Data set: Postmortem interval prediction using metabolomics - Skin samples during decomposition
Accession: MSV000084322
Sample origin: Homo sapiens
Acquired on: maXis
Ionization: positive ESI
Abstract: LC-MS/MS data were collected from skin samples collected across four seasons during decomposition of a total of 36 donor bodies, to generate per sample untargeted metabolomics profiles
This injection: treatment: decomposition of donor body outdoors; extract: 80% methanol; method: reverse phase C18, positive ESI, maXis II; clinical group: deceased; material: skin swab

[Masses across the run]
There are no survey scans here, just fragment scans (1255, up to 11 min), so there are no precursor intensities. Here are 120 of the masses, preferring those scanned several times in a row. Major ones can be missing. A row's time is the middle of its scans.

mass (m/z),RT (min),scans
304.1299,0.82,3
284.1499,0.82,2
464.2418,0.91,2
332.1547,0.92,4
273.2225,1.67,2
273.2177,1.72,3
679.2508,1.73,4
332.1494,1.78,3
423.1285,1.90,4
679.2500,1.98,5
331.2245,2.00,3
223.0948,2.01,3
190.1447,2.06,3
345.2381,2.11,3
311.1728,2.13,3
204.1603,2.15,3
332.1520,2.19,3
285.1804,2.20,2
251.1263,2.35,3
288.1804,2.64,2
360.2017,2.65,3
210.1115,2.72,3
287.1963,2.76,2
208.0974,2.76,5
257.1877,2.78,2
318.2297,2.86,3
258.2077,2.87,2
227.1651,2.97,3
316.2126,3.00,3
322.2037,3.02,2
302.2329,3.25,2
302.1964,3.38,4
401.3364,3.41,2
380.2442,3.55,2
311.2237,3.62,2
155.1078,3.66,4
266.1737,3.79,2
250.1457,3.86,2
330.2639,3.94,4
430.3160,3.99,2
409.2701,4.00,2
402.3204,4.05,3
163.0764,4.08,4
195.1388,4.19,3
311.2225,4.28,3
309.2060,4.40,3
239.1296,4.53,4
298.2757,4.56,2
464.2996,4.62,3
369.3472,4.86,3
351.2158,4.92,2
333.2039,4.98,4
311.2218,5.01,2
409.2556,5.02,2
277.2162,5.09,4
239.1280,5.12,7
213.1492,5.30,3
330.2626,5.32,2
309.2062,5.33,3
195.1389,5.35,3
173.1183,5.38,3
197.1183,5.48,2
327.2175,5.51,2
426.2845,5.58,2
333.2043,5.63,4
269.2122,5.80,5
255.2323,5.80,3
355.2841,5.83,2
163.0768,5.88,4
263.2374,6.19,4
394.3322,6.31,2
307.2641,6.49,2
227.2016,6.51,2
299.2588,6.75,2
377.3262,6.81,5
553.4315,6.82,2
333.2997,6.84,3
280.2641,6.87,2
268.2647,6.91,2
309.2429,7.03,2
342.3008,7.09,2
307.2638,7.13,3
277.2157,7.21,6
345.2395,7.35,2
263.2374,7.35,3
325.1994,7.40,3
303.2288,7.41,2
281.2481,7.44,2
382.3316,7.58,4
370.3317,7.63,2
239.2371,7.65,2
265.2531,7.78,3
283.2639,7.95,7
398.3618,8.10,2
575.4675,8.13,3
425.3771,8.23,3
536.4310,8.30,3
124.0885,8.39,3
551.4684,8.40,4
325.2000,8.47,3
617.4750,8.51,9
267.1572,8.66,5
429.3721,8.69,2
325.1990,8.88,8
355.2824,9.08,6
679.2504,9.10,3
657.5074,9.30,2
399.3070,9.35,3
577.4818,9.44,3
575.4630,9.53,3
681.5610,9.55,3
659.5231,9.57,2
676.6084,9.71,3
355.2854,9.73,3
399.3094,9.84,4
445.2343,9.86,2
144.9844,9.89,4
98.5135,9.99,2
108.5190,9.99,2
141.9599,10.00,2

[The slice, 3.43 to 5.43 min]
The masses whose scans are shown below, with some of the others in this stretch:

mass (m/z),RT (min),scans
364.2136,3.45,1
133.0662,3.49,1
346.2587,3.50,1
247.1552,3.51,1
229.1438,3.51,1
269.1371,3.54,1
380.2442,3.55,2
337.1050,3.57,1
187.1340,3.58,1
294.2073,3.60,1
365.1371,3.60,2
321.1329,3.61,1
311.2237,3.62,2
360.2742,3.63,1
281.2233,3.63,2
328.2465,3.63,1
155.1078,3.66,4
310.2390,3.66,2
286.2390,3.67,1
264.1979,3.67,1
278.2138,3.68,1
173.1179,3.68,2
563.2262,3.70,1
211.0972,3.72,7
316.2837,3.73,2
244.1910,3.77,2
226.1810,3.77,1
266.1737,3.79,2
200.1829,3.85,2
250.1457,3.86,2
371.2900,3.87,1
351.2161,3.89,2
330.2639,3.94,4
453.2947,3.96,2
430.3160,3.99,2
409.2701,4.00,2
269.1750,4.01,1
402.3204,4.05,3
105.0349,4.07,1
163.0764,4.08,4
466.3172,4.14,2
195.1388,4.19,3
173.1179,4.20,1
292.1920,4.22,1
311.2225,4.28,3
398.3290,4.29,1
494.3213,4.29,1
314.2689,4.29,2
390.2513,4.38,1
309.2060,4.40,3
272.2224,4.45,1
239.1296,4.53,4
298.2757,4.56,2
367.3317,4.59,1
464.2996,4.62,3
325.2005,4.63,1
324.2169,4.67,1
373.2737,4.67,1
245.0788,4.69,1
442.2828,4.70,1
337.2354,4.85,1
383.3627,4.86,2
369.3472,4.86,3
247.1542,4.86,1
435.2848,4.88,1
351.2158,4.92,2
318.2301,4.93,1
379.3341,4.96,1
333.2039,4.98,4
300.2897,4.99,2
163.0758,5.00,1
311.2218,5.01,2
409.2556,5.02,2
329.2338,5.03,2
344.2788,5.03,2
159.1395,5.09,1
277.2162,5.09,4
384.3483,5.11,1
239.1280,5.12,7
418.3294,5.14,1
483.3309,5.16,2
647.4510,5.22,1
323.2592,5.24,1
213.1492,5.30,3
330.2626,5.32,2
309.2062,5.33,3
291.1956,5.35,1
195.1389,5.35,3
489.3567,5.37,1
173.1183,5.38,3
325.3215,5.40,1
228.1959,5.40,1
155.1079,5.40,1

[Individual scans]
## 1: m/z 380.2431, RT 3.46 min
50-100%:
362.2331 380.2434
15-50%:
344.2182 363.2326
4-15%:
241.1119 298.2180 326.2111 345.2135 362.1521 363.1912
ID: Tentative composition C21H34NO5+. Estimated probability 0.58.
Assigned peaks: 298.2180 C20H28NO+; 326.2111 C21H28NO2+ loss of 3 H2O; 362.2331 C21H32NO4+ loss of H2O; 380.2434 C21H34NO5+ precursor

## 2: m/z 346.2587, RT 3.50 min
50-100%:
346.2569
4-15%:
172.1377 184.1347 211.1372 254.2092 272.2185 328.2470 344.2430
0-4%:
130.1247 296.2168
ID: Tentative composition C18H36NO5+. A better scan would help confirm this.

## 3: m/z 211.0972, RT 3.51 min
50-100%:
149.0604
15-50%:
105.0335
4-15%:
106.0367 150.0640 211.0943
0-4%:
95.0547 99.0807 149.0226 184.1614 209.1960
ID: Likely 2-(2-Hydroxyethoxy)ethyl benzoate, O=C(OCCOCCO)c1ccccc1 (C11H14O4, [M+H]+). Estimated probability 0.76. Likely class: Benzene and substituted derivatives. A better scan would help confirm this.
Possible structures for C11H14O4 [M+H]+ (probability): 2-(2-Hydroxyethoxy)ethyl benzoate, O=C(OCCOCCO)c1ccccc1 (76%); not listed (24%)
Assigned peaks: 105.0335 C7H5O+ benzoyl; 149.0604 C9H9O2+ (piece *CCOC(=O)c1ccccc1); 211.0943 C11H15O4+ precursor

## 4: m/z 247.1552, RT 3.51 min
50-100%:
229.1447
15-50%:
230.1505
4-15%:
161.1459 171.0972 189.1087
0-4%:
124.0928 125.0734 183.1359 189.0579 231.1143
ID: Mass differences fit H2O to 229.1447. Ranked ion formulas (unconfirmed): C12H23O5+ 0.62; C13H19N4O+ 0.19. If right, neutral C12H22O5, [M+H]+.

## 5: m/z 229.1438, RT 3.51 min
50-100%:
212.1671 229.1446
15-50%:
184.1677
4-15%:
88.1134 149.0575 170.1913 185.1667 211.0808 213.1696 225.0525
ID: Fragments with one fitting formula: 88.1134 C5H14N+.

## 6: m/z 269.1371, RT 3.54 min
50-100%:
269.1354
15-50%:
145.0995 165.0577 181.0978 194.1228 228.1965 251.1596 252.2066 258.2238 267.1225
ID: Tentative composition C12H22NaO5+. This ion alone may not settle the call. Much of the strong signal is not assigned to this ion.

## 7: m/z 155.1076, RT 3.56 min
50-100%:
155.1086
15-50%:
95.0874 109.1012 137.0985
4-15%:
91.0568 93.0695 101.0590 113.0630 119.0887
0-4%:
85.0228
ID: Ion formula C9H15O2+; adduct and structure open. A better scan would help confirm this.

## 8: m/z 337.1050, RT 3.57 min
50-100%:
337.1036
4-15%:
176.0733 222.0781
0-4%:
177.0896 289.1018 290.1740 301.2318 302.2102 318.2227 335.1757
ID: Ion formula C18H18NaO5+; adduct and structure open. This ion alone may not settle the call.

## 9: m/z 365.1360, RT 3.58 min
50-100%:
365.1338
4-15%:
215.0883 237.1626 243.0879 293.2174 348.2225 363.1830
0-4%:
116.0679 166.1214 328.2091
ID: Ion formula C20H22NaO5+; adduct and structure open. This ion alone may not settle the call.

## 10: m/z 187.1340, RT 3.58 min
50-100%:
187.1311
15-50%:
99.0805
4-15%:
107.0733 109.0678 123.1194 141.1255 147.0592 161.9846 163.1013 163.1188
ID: Ion formula C10H19O3+; adduct and structure open. A better scan would help confirm this.

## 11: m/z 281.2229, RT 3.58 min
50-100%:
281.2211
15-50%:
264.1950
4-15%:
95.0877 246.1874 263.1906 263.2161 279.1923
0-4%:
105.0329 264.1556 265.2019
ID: Tentative composition C16H29N2O2+. A better scan would help confirm this.

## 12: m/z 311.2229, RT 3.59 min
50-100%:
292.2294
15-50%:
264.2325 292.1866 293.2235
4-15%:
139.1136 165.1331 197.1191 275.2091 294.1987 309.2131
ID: Tentative composition C18H31O4+. A better scan would help confirm this.

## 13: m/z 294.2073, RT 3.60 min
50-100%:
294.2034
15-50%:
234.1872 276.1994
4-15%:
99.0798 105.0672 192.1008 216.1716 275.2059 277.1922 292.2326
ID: Tentative composition C17H28NO3+.

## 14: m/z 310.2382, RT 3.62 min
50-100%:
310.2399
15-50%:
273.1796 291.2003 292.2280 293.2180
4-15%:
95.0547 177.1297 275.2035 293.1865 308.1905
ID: Tentative composition C18H32NO3+.

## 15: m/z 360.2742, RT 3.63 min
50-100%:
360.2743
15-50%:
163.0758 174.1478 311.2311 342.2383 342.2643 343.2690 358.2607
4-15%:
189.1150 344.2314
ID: Mass differences fit H2O to 342.2643. Ranked ion formulas (unconfirmed): C19H38NO5+ 0.87. If right, neutral C19H37NO5, [M+H]+. Assuming C19H38NO5+: assigned product ions: 342.2643 C19H36NO4+, 174.1478 C9H20NO2+, 163.0758 C10H11O2+.

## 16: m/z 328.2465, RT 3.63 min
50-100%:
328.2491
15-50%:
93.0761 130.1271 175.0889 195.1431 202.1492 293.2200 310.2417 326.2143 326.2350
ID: Tentative composition C18H34NO4+. A better scan would help confirm this.

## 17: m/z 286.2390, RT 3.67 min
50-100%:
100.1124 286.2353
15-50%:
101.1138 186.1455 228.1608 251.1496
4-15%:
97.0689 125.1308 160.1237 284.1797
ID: Tentative composition C16H32NO3+. A better scan would help confirm this. Estimated probability 0.68.
Assigned peaks: 100.1124 C6H14N+; 125.1308 C9H17+; 228.1608 C12H22NO3+ loss of C4H10; 286.2353 C16H32NO3+ precursor

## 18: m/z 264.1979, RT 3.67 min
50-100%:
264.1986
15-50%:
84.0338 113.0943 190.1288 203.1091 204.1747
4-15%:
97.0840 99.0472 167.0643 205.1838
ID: Tentative composition C16H26NO2+. A better scan would help confirm this.

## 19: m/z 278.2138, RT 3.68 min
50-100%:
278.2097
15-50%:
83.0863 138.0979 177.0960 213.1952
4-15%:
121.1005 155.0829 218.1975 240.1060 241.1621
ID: Tentative composition C17H28NO2+. A better scan would help confirm this.

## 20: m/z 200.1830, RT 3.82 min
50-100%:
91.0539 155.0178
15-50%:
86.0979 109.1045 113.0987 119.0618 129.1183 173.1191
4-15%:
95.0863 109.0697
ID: Not annotated.

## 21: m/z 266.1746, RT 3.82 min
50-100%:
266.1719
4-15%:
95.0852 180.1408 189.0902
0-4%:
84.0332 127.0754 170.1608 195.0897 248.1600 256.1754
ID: Tentative composition C13H25NNaO3+. This ion alone may not settle the call.

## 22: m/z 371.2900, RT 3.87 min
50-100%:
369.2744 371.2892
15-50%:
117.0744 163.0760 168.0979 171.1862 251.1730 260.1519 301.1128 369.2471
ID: Tentative composition C20H39N2O4+. This ion alone may not settle the call.

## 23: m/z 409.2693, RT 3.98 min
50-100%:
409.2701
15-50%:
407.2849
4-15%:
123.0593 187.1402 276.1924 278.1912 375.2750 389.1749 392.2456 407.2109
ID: Mass differences fit NH3 to 392.2456.

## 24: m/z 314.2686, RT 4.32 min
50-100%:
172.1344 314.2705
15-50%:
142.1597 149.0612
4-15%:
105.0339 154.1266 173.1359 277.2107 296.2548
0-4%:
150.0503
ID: Ion formula C18H36NO3+; adduct and structure open. Estimated probability 0.99.
Assigned peaks: 105.0339 C7H5O+; 142.1597 C9H20N+; 172.1344 C9H18NO2+; 314.2705 C18H36NO3+ precursor

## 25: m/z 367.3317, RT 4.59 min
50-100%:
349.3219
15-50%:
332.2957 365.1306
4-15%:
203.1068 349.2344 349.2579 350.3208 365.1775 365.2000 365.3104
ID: Tentative composition C22H43N2O2+. Estimated probability 0.81.
Assigned peaks: 332.2957 C22H38NO+ loss of H2O + NH3; 349.3219 C22H41N2O+ loss of H2O

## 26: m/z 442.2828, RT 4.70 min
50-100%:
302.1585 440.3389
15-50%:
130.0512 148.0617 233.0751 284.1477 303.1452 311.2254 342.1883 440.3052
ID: No annotation.

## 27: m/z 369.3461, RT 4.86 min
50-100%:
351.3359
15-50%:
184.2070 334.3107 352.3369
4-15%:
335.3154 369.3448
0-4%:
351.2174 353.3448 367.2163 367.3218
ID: Ion formula C22H45N2O2+; adduct and structure open. Estimated probability 0.97.
Assigned peaks: 184.2070 C12H26N+; 334.3107 C22H40NO+ loss of H2O + NH3; 351.3359 C22H43N2O+ loss of H2O; 369.3448 C22H45N2O2+ precursor

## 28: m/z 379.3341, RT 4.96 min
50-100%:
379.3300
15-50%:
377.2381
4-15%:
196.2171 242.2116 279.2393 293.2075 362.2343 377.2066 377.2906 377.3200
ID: No confident match or formula.

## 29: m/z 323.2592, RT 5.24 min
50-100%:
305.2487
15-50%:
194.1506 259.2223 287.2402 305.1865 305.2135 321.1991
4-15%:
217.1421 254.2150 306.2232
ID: Tentative composition C20H35O3+.

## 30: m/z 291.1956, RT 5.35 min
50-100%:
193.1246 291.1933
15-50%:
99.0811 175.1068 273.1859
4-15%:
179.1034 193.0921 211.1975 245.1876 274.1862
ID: Tentative composition C18H27O3+.

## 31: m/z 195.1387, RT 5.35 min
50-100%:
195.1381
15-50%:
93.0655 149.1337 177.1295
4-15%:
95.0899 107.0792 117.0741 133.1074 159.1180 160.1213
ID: Tentative composition C12H19O2+.

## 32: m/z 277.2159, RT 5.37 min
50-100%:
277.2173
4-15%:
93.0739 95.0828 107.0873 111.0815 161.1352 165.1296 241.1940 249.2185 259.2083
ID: Ion formula C18H29O2+; adduct and structure open.

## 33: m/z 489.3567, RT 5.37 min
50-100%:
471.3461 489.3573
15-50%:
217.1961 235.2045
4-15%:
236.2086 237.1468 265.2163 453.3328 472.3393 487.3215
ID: Ion formula C30H49O5+; adduct and structure open. Estimated probability 0.96.
Assigned peaks: 217.1961 C16H25+; 235.2045 C16H27O+; 237.1468 C14H21O3+; 265.2163 C17H29O2+; 453.3328 C30H45O3+ loss of 2 H2O; 471.3461 C30H47O4+ loss of H2O; 489.3573 C30H49O5+ precursor

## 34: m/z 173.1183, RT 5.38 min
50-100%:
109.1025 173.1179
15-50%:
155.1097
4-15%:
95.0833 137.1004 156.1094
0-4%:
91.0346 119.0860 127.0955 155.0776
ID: Likely formula C9H16O3 ([M+H]+, ion C9H17O3+). A better scan would help confirm this. Estimated probability 0.79.
Assigned peaks: 109.1025 C8H13+ loss of CH2O2 + H2O; 119.0860 C9H11+ loss of 3 H2O; 173.1179 C9H17O3+ precursor

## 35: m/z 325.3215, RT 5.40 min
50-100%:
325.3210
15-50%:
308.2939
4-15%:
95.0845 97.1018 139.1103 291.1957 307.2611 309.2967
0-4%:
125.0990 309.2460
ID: Likely formula C20H40N2O ([M+H]+, ion C20H41N2O+). Estimated probability 0.85.
Assigned peaks: 95.0845 C7H11+; 97.1018 C7H13+; 139.1103 C9H15O+; 308.2939 C20H38NO+ loss of NH3; 325.3210 C20H41N2O+ precursor

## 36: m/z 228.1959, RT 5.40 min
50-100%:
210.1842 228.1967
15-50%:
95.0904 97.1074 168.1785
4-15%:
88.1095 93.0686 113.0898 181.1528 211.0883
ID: Tentative composition C13H26NO2+.

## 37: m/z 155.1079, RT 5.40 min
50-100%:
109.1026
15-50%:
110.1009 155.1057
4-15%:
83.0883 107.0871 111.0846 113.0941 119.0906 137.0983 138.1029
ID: Elutes with scan 34, and together they fit one molecule, C9H16O3, as [M+H]+ there and [M+H-H2O]+ here. That would make the ion C9H15O2+.
Assigned peaks: 107.0871 C8H11+ loss of CH4O2; 109.1026 C8H13+ loss of CH2O2; 155.1057 C9H15O2+ precursor

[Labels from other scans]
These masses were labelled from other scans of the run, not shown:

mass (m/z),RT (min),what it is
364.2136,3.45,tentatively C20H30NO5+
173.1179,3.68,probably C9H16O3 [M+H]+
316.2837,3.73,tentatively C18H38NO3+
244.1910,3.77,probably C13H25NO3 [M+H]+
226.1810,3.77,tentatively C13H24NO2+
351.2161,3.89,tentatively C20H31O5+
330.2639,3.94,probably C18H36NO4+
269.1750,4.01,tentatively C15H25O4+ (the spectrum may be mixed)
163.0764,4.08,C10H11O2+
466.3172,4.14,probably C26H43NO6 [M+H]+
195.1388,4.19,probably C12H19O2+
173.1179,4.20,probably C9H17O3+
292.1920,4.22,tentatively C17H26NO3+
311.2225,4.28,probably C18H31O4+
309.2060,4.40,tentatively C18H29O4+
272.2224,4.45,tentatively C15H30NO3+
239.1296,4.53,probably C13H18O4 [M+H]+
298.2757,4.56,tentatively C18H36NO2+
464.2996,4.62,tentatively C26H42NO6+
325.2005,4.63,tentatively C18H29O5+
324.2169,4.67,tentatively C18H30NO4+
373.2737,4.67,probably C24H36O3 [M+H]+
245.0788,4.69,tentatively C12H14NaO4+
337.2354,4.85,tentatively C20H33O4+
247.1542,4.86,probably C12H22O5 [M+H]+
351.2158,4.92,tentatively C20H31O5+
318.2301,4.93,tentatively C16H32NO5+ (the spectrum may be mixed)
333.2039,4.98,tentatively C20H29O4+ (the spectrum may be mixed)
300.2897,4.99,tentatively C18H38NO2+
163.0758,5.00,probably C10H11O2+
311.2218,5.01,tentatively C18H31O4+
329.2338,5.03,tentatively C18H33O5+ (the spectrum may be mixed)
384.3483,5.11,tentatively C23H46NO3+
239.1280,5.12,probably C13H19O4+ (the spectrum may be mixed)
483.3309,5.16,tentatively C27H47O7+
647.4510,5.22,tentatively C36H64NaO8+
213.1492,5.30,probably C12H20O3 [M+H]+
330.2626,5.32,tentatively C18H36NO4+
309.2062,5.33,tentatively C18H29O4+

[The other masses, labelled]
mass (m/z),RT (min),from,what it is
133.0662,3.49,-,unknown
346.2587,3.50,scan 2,tentatively C18H36NO5+
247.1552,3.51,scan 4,unknown
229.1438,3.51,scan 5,unknown
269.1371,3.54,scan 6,tentatively C12H22NaO5+ (the spectrum may be mixed)
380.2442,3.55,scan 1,tentatively C21H34NO5+
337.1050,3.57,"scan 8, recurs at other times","probably C18H18NaO5+ (perhaps background, or a peak's tail)"
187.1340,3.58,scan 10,probably C10H19O3+
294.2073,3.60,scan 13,tentatively C17H28NO3+
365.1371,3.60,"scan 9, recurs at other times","probably C20H22NaO5+ (perhaps background, or a peak's tail)"
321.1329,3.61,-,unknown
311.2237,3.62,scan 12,tentatively C18H31O4+
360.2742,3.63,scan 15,unknown
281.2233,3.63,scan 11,tentatively C16H29N2O2+
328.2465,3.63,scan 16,tentatively C18H34NO4+
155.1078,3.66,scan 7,probably C9H15O2+
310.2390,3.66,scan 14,tentatively C18H32NO3+
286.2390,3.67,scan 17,tentatively C16H32NO3+
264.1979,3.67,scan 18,tentatively C16H26NO2+
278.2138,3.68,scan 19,tentatively C17H28NO2+
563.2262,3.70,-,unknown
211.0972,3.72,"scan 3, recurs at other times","likely 2-(2-Hydroxyethoxy)ethyl benzoate, C11H14O4 [M+H]+, usually a lab contaminant (perhaps background, or a peak's tail)"
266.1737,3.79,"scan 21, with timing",probably [M+Na]+ of the molecule that gives 244.1910 (C13H25NO3)
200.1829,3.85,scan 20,unknown
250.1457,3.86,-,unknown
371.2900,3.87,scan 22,tentatively C20H39N2O4+
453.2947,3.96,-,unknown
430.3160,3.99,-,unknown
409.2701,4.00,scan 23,unknown
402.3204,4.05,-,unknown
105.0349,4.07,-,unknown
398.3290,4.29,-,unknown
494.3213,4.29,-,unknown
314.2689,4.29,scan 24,C18H36NO3+
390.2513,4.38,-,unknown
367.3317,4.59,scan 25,tentatively C22H43N2O2+
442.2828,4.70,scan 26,unknown
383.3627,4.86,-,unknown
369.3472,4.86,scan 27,C22H45N2O2+
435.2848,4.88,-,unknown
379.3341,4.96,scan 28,unknown
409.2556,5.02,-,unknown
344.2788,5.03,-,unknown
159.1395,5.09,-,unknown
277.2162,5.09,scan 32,probably C18H29O2+
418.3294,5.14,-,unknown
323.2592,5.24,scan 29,tentatively C20H35O3+
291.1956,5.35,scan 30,tentatively C18H27O3+
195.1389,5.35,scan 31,tentatively C12H19O2+
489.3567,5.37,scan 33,C30H49O5+
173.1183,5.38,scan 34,probably C9H16O3 [M+H]+
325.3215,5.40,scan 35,probably C20H40N2O [M+H]+
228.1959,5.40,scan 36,tentatively C13H26NO2+
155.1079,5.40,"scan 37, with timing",probably [M+H-H2O]+ of the molecule that gives 173.1183 (C9H16O3)

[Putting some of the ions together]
- At 3.77 min, 2 masses probably come from one molecule, C13H25NO3: 244.1910 [M+H]+ and 266.1737 [M+Na]+.
- At 5.38 min, 2 masses probably come from one molecule, C9H16O3: 173.1183 [M+H]+ and 155.1079 [M+H-H2O]+.